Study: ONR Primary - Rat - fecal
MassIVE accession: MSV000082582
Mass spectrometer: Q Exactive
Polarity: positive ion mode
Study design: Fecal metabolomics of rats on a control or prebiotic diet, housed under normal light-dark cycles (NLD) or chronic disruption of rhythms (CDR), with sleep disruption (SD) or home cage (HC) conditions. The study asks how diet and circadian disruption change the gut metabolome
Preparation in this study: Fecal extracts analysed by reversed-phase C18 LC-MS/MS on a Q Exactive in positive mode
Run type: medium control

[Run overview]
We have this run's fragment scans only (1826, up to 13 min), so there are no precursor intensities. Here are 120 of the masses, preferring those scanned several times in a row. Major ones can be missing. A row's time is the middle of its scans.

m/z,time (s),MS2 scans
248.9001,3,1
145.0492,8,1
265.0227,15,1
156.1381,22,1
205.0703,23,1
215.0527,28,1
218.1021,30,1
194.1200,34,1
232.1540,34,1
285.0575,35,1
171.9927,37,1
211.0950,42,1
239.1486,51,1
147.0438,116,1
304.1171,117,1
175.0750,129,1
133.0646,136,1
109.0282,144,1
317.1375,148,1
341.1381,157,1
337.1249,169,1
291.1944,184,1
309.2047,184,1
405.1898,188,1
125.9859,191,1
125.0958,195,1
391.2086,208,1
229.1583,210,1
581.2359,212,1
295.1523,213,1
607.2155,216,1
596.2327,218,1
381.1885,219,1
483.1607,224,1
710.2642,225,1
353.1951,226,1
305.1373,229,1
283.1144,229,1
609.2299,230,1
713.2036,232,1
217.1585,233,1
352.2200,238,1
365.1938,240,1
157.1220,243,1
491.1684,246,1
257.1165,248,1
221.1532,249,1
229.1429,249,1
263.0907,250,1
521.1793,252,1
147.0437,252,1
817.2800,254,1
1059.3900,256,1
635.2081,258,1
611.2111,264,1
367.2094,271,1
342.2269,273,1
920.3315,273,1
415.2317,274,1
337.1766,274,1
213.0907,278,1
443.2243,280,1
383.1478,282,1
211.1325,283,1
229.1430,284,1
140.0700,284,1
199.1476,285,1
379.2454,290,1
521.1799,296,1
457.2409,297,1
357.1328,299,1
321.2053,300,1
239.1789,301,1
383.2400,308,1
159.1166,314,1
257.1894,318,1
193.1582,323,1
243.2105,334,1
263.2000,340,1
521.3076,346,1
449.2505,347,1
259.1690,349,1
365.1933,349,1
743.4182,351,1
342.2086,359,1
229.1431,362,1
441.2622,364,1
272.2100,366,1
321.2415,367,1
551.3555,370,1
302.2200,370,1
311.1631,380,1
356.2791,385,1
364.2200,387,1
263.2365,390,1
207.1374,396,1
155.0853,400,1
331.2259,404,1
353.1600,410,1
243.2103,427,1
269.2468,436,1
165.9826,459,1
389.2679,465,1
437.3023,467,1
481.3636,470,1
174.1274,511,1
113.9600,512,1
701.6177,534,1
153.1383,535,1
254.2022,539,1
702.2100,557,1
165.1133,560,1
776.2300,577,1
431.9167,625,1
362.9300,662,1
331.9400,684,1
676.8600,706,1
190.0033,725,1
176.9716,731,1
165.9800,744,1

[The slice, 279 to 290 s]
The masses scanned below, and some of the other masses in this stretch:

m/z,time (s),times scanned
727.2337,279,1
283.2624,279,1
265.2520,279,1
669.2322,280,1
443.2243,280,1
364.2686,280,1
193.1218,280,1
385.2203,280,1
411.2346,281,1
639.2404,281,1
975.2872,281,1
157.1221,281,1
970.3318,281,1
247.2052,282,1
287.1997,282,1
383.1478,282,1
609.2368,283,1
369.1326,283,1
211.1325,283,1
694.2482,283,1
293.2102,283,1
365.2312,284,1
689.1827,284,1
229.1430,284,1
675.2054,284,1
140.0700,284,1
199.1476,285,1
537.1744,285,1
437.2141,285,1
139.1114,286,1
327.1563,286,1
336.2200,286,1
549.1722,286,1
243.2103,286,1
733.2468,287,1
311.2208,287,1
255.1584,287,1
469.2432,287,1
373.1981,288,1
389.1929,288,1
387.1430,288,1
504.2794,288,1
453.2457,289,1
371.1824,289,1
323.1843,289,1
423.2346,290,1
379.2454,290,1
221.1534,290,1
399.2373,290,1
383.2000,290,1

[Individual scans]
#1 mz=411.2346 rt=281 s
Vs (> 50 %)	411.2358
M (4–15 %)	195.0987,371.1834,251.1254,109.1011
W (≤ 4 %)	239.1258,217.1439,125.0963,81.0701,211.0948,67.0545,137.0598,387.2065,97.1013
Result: Tentative composition C20H36NaO7+. (p = 0.54).
Assigned peaks:
- 67.0545 C5H7+
- 81.0701 C6H9+
- 97.1013 C7H13+
- 109.1011 C8H13+
- 125.0963 C8H13O+
- 137.0598 C8H9O2+
- 195.0987 C9H16NaO3+
- 211.0948 C9H16NaO4+
- 217.1439 C11H21O4+ (C9H15NaO3 lost)
- 239.1258 C11H20NaO4+ (C9H16O3 lost)
- 251.1254 C12H20NaO4+ (C8H16O3 lost)
- 411.2358 precursor

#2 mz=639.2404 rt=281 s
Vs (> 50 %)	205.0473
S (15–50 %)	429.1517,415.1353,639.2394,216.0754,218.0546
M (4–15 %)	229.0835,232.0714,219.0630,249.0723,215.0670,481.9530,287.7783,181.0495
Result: Likely formula C32H40O12 ([M+Na]+, ion C32H40NaO12+). (p = 0.96).
Assigned peaks:
- 181.0495 C9H9O4+
- 205.0473 C9H10NaO4+
- 215.0670 C11H12NaO3+
- 216.0754 C11H13NaO3+•
- 218.0546 C10H11NaO4+•
- 219.0630 C10H12NaO4+
- 229.0835 C12H14NaO3+
- 249.0723 C11H14NaO5+
- 415.1353 C20H24NaO8+
- 429.1517 C21H26NaO8+
- 639.2394 precursor

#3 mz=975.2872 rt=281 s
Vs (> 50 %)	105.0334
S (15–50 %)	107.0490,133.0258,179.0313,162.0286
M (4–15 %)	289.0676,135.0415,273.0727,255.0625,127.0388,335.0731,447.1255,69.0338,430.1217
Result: Tentative composition C47H52NaO21+. (p = 0.56).
Assigned peaks:
- 69.0338 C4H5O+
- 105.0334 C7H5O+
- 107.0490 C7H7O+
- 127.0388 C6H7O3+
- 133.0258 C6H6NaO2+
- 135.0415 C6H8NaO2+
- 162.0286 C7H7NaO3+•
- 179.0313 C7H8NaO4+
- 255.0625 C13H12NaO4+
- 273.0727 C13H14NaO5+
- 289.0676 C13H14NaO6+
- 335.0731 C14H16NaO8+
- 447.1255 C20H24NaO10+

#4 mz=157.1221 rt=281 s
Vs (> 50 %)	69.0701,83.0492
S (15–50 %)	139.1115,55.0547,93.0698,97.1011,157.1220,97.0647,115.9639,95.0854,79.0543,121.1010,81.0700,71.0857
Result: Likely formula C9H16O2 ([M+H]+, ion C9H17O2+). (p = 0.92).
Chance of each structure for C9H16O2 [M+H]+:
- Hept-trans-2-en-1-yl acetate, CCCCC=CCOC(C)=O 7%
- hex-2-en-1-yl propanoate, CCCC=CCOC(=O)CC 6%
- Delta-nonalactone, CCCCC1CCCC(=O)O1 4%
- Allyl hexanoate, C=CCOC(=O)CCCCC 3%
- other 80%
Assigned peaks:
- 55.0547 C4H7+ (C5H10O2 lost)
- 69.0701 C5H9+ (C4H8O2 lost)
- 71.0857 C5H11+ (C4H6O2 lost)
- 79.0543 C6H7+
- 81.0700 C6H9+ (C3H8O2 lost)
- 83.0492 C5H7O+ (C4H10O lost)
- 93.0698 C7H9+
- 95.0854 C7H11+ (C2H6O2 lost)
- 97.0647 C6H9O+ (C3H8O lost)
- 97.1011 C7H13+ (C2H4O2 lost)
- 121.1010 C9H13+ (2 H2O lost)
- 139.1115 C9H15O+ (H2O lost)
- 157.1220 precursor

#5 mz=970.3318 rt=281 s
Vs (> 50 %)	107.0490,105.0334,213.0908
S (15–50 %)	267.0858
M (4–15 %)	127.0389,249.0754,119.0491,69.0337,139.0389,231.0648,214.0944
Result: Likely formula C47H52O21 ([M+NH4]+, ion C47H56NO21+). (p = 0.86).
Assigned peaks:
- 69.0337 C4H5O+
- 105.0334 C7H5O+
- 107.0490 C7H7O+
- 119.0491 C8H7O+
- 127.0389 C6H7O3+
- 139.0389 C7H7O3+
- 213.0908 C14H13O2+
- 231.0648 C13H11O4+
- 249.0754 C13H13O5+
- 267.0858 C13H15O6+

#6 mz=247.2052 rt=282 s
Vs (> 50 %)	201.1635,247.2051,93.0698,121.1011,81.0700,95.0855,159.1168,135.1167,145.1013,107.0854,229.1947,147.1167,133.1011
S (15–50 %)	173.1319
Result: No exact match. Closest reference: 2-Androstenone, CC12CCC3C(CCC4CC=CCC43C)C1CCC2=O ([M+H]+ 273.2213), shifted by -26.0157 (-C2H2). (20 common, 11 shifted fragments) So [M+H]+ of C17H26O. Likely change: C2H2 fewer. Treat the relationship as a lead only.
Assigned peaks:
- 81.0700 C6H9+ (C11H18O lost)
- 93.0698 C7H9+ (C10H18O lost)
- 95.0855 C7H11+ (C10H16O lost)
- 107.0854 C8H11+ (C9H16O lost)
- 121.1011 C9H13+ (C8H14O lost)
- 133.1011 C10H13+ (C7H14O lost)
- 135.1167 C10H15+ (C7H12O lost)
- 145.1013 C11H13+ (C6H14O lost)
- 147.1167 C11H15+ (C6H12O lost)
- 159.1168 C12H15+ (C5H12O lost)
- 173.1319 C13H17+ (C4H10O lost)
- 201.1635 C15H21+ (C2H6O lost)
- 229.1947 C17H25+ (H2O lost)
- 247.2051 precursor

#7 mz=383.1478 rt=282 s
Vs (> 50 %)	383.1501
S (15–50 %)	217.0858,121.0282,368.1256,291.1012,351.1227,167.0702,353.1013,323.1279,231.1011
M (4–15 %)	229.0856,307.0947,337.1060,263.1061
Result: Composition C22H23O6+; not identified further. (p = 0.98).
Assigned peaks:
- 121.0282 C7H5O2+
- 167.0702 C9H11O3+
- 217.0858 C13H13O3+ (C9H10O3 lost)
- 229.0856 C14H13O3+ (C8H10O3 lost)
- 231.1011 C14H15O3+ (C8H8O3 lost)
- 263.1061 C18H15O2+ (C4H8O4 lost)
- 291.1012 C19H15O3+ (C3H8O3 lost)
- 323.1279 C20H19O4+ (C2H4O2 lost)
- 337.1060 C20H17O5+ (C2H6O lost)
- 351.1227 C21H19O5+ (CH4O lost)
- 353.1013 C20H17O6+ (C2H6 lost)
- 368.1256 C21H20O6+•
- 383.1501 precursor

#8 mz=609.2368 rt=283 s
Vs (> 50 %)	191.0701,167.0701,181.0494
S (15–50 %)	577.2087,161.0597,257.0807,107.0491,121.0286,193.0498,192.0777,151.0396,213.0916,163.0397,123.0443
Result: Low-mass fragments fit 123.0443 C7H7O2+, 107.0491 C7H7O+.

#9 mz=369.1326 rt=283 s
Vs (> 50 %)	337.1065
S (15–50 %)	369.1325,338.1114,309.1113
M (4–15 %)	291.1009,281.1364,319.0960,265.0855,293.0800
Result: Composition C21H21O6+; not identified further. (p = 1.00).
Assigned peaks:
- 265.0855 C17H13O3+ (C4H8O3 lost)
- 291.1009 C19H15O3+ (C2H6O3 lost)
- 293.0800 C18H13O4+ (C3H8O2 lost)
- 309.1113 C19H17O4+ (C2H4O2 lost)
- 319.0960 C20H15O4+
- 337.1065 C20H17O5+ (CH4O lost)
- 369.1325 precursor

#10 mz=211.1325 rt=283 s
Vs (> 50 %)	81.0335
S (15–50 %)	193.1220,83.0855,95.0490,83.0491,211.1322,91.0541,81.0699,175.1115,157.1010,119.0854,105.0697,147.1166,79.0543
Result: Composition C12H19O3+; not identified further. (p = 1.00).
Assigned peaks:
- 79.0543 C6H7+ (C6H12O3 lost)
- 81.0335 C5H5O+ (C7H14O2 lost)
- 81.0699 C6H9+ (C6H10O3 lost)
- 83.0491 C5H7O+ (C7H12O2 lost)
- 83.0855 C6H11+ (C6H8O3 lost)
- 91.0541 C7H7+ (C5H12O3 lost)
- 95.0490 C6H7O+ (C6H12O2 lost)
- 105.0697 C8H9+ (C4H10O3 lost)
- 119.0854 C9H11+ (C3H8O3 lost)
- 147.1166 C11H15+ (CH2O2 + H2O lost)
- 157.1010 C12H13+ (3 H2O lost)
- 175.1115 C12H15O+ (2 H2O lost)
- 193.1220 C12H17O2+ (H2O lost)
- 211.1322 precursor

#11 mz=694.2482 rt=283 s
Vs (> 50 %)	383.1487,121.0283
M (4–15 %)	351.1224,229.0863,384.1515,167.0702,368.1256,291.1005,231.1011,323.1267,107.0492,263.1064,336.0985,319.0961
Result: Likely formula C36H36O13 ([M+NH4]+, ion C36H40NO13+). (p = 0.93).
Assigned peaks:
- 107.0492 C7H7O+
- 121.0283 C7H5O2+
- 167.0702 C9H11O3+
- 229.0863 C14H13O3+
- 231.1011 C14H15O3+
- 263.1064 C18H15O2+
- 291.1005 C19H15O3+
- 319.0961 C20H15O4+
- 323.1267 C20H19O4+
- 351.1224 C21H19O5+
- 383.1487 C22H23O6+

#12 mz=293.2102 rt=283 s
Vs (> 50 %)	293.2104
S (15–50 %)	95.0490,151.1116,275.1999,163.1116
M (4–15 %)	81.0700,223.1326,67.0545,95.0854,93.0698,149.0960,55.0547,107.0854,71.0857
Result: Composition C18H29O3+; not identified further. (p = 1.00).
Assigned peaks:
- 55.0547 C4H7+
- 67.0545 C5H7+
- 71.0857 C5H11+
- 81.0700 C6H9+
- 93.0698 C7H9+
- 95.0490 C6H7O+ (C12H22O2 lost)
- 95.0854 C7H11+ (C11H18O3 lost)
- 107.0854 C8H11+ (C10H18O3 lost)
- 149.0960 C10H13O+ (C8H16O2 lost)
- 151.1116 C10H15O+ (C8H14O2 lost)
- 163.1116 C11H15O+ (C7H14O2 lost)
- 223.1326 C13H19O3+ (C5H10 lost)
- 275.1999 C18H27O2+ (H2O lost)
- 293.2104 precursor

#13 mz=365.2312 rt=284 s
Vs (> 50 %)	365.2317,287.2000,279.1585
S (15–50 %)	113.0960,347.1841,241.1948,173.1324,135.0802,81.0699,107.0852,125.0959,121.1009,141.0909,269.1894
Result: Likely formula C21H32O5 ([M+H]+, ion C21H33O5+). (p = 0.77).
Assigned peaks:
- 81.0699 C6H9+
- 107.0852 C8H11+
- 113.0960 C7H13O+
- 121.1009 C9H13+
- 125.0959 C8H13O+
- 135.0802 C9H11O+
- 141.0909 C8H13O2+
- 173.1324 C13H17+ (C8H16O5 lost)
- 241.1948 C18H25+ (C3H8O5 lost)
- 269.1894 C19H25O+
- 279.1585 C16H23O4+ (C5H10O lost)
- 287.2000 C19H27O2+ (C2H6O3 lost)
- 365.2317 precursor

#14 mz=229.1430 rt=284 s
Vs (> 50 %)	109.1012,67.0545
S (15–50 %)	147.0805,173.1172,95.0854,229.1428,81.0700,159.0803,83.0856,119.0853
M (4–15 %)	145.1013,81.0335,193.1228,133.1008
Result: Likely formula C12H20O4 ([M+H]+, ion C12H21O4+). A better scan would help confirm this. (p = 0.79).
Assigned peaks:
- 67.0545 C5H7+ (C7H14O4 lost)
- 81.0335 C5H5O+ (C7H16O3 lost)
- 81.0700 C6H9+ (C6H12O4 lost)
- 83.0856 C6H11+ (C6H10O4 lost)
- 95.0854 C7H11+ (C5H10O4 lost)
- 109.1012 C8H13+ (C4H8O4 lost)
- 119.0853 C9H11+
- 133.1008 C10H13+
- 145.1013 C11H13+
- 147.0805 C10H11O+
- 159.0803 C11H11O+
- 173.1172 C9H17O3+ (C3H4O lost)
- 193.1228 C12H17O2+ (2 H2O lost)
- 229.1428 precursor

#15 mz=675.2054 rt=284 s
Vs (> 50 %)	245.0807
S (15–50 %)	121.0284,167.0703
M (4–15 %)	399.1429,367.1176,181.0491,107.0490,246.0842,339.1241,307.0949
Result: Tentative composition C36H35O13+. (p = 0.61).
Assigned peaks:
- 107.0490 C7H7O+
- 121.0284 C7H5O2+
- 167.0703 C9H11O3+
- 181.0491 C9H9O4+
- 245.0807 C14H13O4+
- 367.1176 C21H19O6+
- 399.1429 C22H23O7+

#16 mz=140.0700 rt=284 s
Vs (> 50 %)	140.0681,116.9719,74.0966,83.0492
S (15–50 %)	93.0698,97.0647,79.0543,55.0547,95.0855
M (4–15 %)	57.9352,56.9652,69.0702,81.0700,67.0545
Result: Losses from the precursor: HNCO to 97.0647. Low-mass fragments fit 97.0647 C6H9O+, 93.0698 C7H9+, 83.0492 C5H7O+, 81.0700 C6H9+, 79.0543 C6H7+, 74.0966 C4H12N+, 69.0702 C5H9+, 67.0545 C5H7+, 55.0547 C4H7+.

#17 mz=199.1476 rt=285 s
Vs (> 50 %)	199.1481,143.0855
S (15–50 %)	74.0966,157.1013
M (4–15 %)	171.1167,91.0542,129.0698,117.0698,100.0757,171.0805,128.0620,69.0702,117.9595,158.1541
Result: Composition C15H19+; not identified further. (p = 1.00).
Assigned peaks:
- 69.0702 C5H9+ (C10H10 lost)
- 91.0542 C7H7+ (C8H12 lost)
- 117.0698 C9H9+ (C6H10 lost)
- 129.0698 C10H9+ (C5H10 lost)
- 143.0855 C11H11+ (C4H8 lost)
- 157.1013 C12H13+ (C3H6 lost)
- 171.1167 C13H15+ (C2H4 lost)
- 199.1481 precursor

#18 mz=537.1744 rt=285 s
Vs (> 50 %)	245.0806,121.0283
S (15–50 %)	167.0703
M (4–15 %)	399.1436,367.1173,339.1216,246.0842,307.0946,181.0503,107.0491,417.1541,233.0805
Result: Likely formula C29H28O10 ([M+H]+, ion C29H29O10+). (p = 0.72).
Assigned peaks:
- 107.0491 C7H7O+
- 121.0283 C7H5O2+
- 167.0703 C9H11O3+
- 181.0503 C9H9O4+
- 233.0805 C13H13O4+
- 245.0806 C14H13O4+
- 339.1216 C20H19O5+ (C9H10O5 lost)
- 367.1173 C21H19O6+ (C8H10O4 lost)
- 399.1436 C22H23O7+ (C7H6O3 lost)
- 417.1541 C22H25O8+ (C7H4O2 lost)

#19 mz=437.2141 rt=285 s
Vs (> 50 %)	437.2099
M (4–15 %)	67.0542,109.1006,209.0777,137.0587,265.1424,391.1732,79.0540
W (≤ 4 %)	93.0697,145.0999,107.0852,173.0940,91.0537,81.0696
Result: Losses from the precursor: C2H6O to 391.1732. Low-mass fragments fit 109.1006 C8H13+, 107.0852 C8H11+, 93.0697 C7H9+, 91.0537 C7H7+, 81.0696 C6H9+, 79.0540 C6H7+, 67.0542 C5H7+. Often a marker: 91.0537 (benzyl or tropylium); isomers are possible.

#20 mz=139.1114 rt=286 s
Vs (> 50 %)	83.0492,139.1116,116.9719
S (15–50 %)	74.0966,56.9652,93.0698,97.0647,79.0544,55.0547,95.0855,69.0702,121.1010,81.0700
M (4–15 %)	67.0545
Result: Elutes with scan 4, and together they fit one molecule, C9H16O2, as [M+H]+ there and [M+H-H2O]+ here. So this ion is probably C9H15O+.
Assigned peaks:
- 55.0547 C4H7+ (C5H8O lost)
- 67.0545 C5H7+ (C4H8O lost)
- 69.0702 C5H9+ (C4H6O lost)
- 79.0544 C6H7+ (C3H8O lost)
- 81.0700 C6H9+ (C3H6O lost)
- 83.0492 C5H7O+ (C4H8 lost)
- 93.0698 C7H9+ (C2H6O lost)
- 95.0855 C7H11+ (C2H4O lost)
- 97.0647 C6H9O+ (C3H6 lost)
- 121.1010 C9H13+ (H2O lost)
- 139.1116 precursor

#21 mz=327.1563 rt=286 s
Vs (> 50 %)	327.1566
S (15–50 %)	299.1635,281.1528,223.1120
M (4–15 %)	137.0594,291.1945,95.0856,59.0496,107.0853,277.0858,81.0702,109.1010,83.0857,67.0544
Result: Tentative composition C18H24NaO4+. A better scan would help confirm this. (p = 0.75).
Assigned peaks:
- 59.0496 C3H7O+
- 67.0544 C5H7+
- 81.0702 C6H9+
- 83.0857 C6H11+
- 95.0856 C7H11+
- 107.0853 C8H11+
- 109.1010 C8H13+
- 137.0594 C8H9O2+ (C10H15NaO2 lost)
- 223.1120 C16H15O+
- 327.1566 precursor

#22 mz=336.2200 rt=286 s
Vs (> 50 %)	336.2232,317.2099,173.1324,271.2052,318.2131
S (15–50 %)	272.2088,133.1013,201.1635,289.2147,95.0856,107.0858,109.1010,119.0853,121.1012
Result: Low-mass fragments fit 173.1324 C13H17+, 133.1013 C10H13+, 121.1012 C9H13+, 119.0853 C9H11+, 109.1010 C8H13+, 107.0858 C8H11+, 95.0856 C7H11+.

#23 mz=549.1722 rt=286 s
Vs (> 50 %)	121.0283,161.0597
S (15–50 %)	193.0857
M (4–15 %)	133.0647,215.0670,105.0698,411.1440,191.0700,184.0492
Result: Candidate ion formulas, none certain: C28H30NaO10+, score 0.74. Top candidate: [M+Na]+ of C28H30O10. Assuming C28H30NaO10+: fragment formulas: 411.1440 C23H23O7+, 215.0670 C11H12NaO3+, 193.0857 C11H13O3+, 191.0700 C11H11O3+, 161.0597 C10H9O2+, 133.0647 C9H9O+, 121.0283 C7H5O2+, 105.0698 C8H9+.

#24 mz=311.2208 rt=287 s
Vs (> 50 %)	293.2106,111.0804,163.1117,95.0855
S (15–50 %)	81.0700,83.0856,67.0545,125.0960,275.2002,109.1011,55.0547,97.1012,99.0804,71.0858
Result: Composition C18H31O4+; not identified further. (p = 1.00).
Assigned peaks:
- 55.0547 C4H7+
- 67.0545 C5H7+
- 71.0858 C5H11+
- 81.0700 C6H9+
- 83.0856 C6H11+
- 95.0855 C7H11+
- 97.1012 C7H13+
- 99.0804 C6H11O+
- 109.1011 C8H13+
- 111.0804 C7H11O+
- 125.0960 C8H13O+ (C10H18O3 lost)
- 163.1117 C11H15O+ (C7H16O3 lost)
- 275.2002 C18H27O2+ (2 H2O lost)
- 293.2106 C18H29O3+ (H2O lost)

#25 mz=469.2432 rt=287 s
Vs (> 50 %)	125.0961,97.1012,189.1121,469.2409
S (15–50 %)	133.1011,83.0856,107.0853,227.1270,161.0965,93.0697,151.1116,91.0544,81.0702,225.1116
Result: Tentative composition C24H37O9+. (p = 0.57).
Assigned peaks:
- 81.0702 C6H9+
- 83.0856 C6H11+
- 91.0544 C7H7+
- 93.0697 C7H9+
- 97.1012 C7H13+
- 107.0853 C8H11+
- 125.0961 C8H13O+
- 133.1011 C10H13+
- 151.1116 C10H15O+
- 161.0965 C11H13O+
- 189.1121 C9H17O4+
- 225.1116 C12H17O4+
- 227.1270 C12H19O4+
- 469.2409 precursor

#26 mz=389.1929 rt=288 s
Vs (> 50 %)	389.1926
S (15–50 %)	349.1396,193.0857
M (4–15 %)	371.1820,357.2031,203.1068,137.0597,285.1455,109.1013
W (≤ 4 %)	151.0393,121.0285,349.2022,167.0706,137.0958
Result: Tentative composition C20H30NaO6+. (p = 0.59).
Assigned peaks:
- 109.1013 C8H13+
- 121.0285 C7H5O2+
- 137.0597 C8H9O2+
- 137.0958 C9H13O+
- 151.0393 C8H7O3+
- 167.0706 C9H11O3+
- 193.0857 C11H13O3+ (C9H17NaO3 lost)
- 203.1068 C13H15O2+ (C7H15NaO4 lost)
- 285.1455 C16H22NaO3+ (C4H8O3 lost)
- 371.1820 C20H28NaO5+ (H2O lost)
- 389.1926 precursor

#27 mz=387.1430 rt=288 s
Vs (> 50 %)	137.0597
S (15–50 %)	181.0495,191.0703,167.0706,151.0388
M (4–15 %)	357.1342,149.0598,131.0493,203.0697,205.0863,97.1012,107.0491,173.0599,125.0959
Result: Composition C21H23O7+; not identified further. (p = 1.00).
Assigned peaks:
- 97.1012 C7H13+
- 107.0491 C7H7O+
- 125.0959 C8H13O+
- 131.0493 C9H7O+
- 137.0597 C8H9O2+
- 149.0598 C9H9O2+
- 151.0388 C8H7O3+
- 167.0706 C9H11O3+
- 173.0599 C11H9O2+
- 181.0495 C9H9O4+
- 191.0703 C11H11O3+ (C10H12O4 lost)
- 203.0697 C12H11O3+ (C9H12O4 lost)
- 205.0863 C12H13O3+ (C9H10O4 lost)
- 357.1342 C20H21O6+ (CH2O lost)

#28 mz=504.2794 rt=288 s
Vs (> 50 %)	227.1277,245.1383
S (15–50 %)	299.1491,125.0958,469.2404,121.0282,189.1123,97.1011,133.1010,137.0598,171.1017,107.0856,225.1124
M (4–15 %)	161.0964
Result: Candidate ion formulas, none certain: C24H42NO10+, score 0.82. Top candidate: [M+NH4]+ of C24H38O10. Assuming C24H42NO10+: peaks explained: 299.1491 C15H23O6+, 245.1383 C12H21O5+, 227.1277 C12H19O4+, 225.1124 C12H17O4+, 189.1123 C9H17O4+, 171.1017 C9H15O3+, 161.0964 C11H13O+, 137.0598 C8H9O2+, 133.1010 C10H13+, 125.0958 C8H13O+, 121.0282 C7H5O2+, 107.0856 C8H11+, 97.1011 C7H13+.

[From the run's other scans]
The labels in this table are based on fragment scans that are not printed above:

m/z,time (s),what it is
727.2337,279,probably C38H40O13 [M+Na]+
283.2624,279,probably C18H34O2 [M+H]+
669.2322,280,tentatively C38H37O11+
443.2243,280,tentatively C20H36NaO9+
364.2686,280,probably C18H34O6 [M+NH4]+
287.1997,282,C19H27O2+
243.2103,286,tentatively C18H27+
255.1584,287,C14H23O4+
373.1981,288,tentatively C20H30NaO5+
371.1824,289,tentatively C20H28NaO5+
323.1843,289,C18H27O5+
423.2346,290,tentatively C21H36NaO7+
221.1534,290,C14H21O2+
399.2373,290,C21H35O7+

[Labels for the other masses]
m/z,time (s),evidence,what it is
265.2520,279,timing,probably [M+H-H2O]+ of the molecule that gives 283.2624 (C18H34O2)
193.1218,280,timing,probably [M+H-2H2O]+ of the molecule that gives 229.1430 (C12H20O4)
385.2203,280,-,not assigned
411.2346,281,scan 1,tentatively C20H36NaO7+
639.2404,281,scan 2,probably C32H40O12 [M+Na]+
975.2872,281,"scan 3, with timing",probably [M+Na]+ of the molecule that gives 970.3318 (C47H52O21)
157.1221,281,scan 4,probably C9H16O2 [M+H]+
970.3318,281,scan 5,probably C47H52O21 [M+NH4]+
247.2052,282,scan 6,probably C17H26O [M+H]+
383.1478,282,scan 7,C22H23O6+
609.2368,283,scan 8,not assigned
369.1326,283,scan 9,C21H21O6+
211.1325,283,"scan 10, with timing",probably [M+H-H2O]+ of the molecule that gives 229.1430 (C12H20O4)
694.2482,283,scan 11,probably C36H36O13 [M+NH4]+
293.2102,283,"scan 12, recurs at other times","C18H29O3+ (perhaps background, or a peak's tail)"
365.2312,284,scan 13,probably C21H32O5 [M+H]+
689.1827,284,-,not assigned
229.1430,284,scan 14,probably C12H20O4 [M+H]+
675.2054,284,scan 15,tentatively C36H35O13+
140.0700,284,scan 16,not assigned
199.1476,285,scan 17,C15H19+
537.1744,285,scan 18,probably C29H28O10 [M+H]+
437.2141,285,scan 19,not assigned
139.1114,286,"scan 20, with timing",probably [M+H-H2O]+ of the molecule that gives 157.1221 (C9H16O2)
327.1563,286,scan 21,tentatively C18H24NaO4+
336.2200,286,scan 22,not assigned
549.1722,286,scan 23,not assigned
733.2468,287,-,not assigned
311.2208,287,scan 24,C18H31O4+
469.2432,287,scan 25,tentatively C24H37O9+
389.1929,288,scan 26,tentatively C20H30NaO6+
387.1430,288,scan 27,C21H23O7+
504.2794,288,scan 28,not assigned
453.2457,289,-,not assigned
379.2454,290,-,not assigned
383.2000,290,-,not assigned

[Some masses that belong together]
- At 279 s, 2 masses probably come from one molecule, C18H34O2: 283.2624 [M+H]+ and 265.2520 [M+H-H2O]+.
- At 281 s, 2 masses probably come from one molecule, C9H16O2: 157.1221 [M+H]+ and 139.1114 [M+H-H2O]+.
- At 281 s, 2 masses probably come from one molecule, C47H52O21: 970.3318 [M+NH4]+ and 975.2872 [M+Na]+.
- At 284 s, 3 masses probably come from one molecule, C12H20O4: 229.1430 [M+H]+, 211.1325 [M+H-H2O]+ and 193.1218 [M+H-2H2O]+.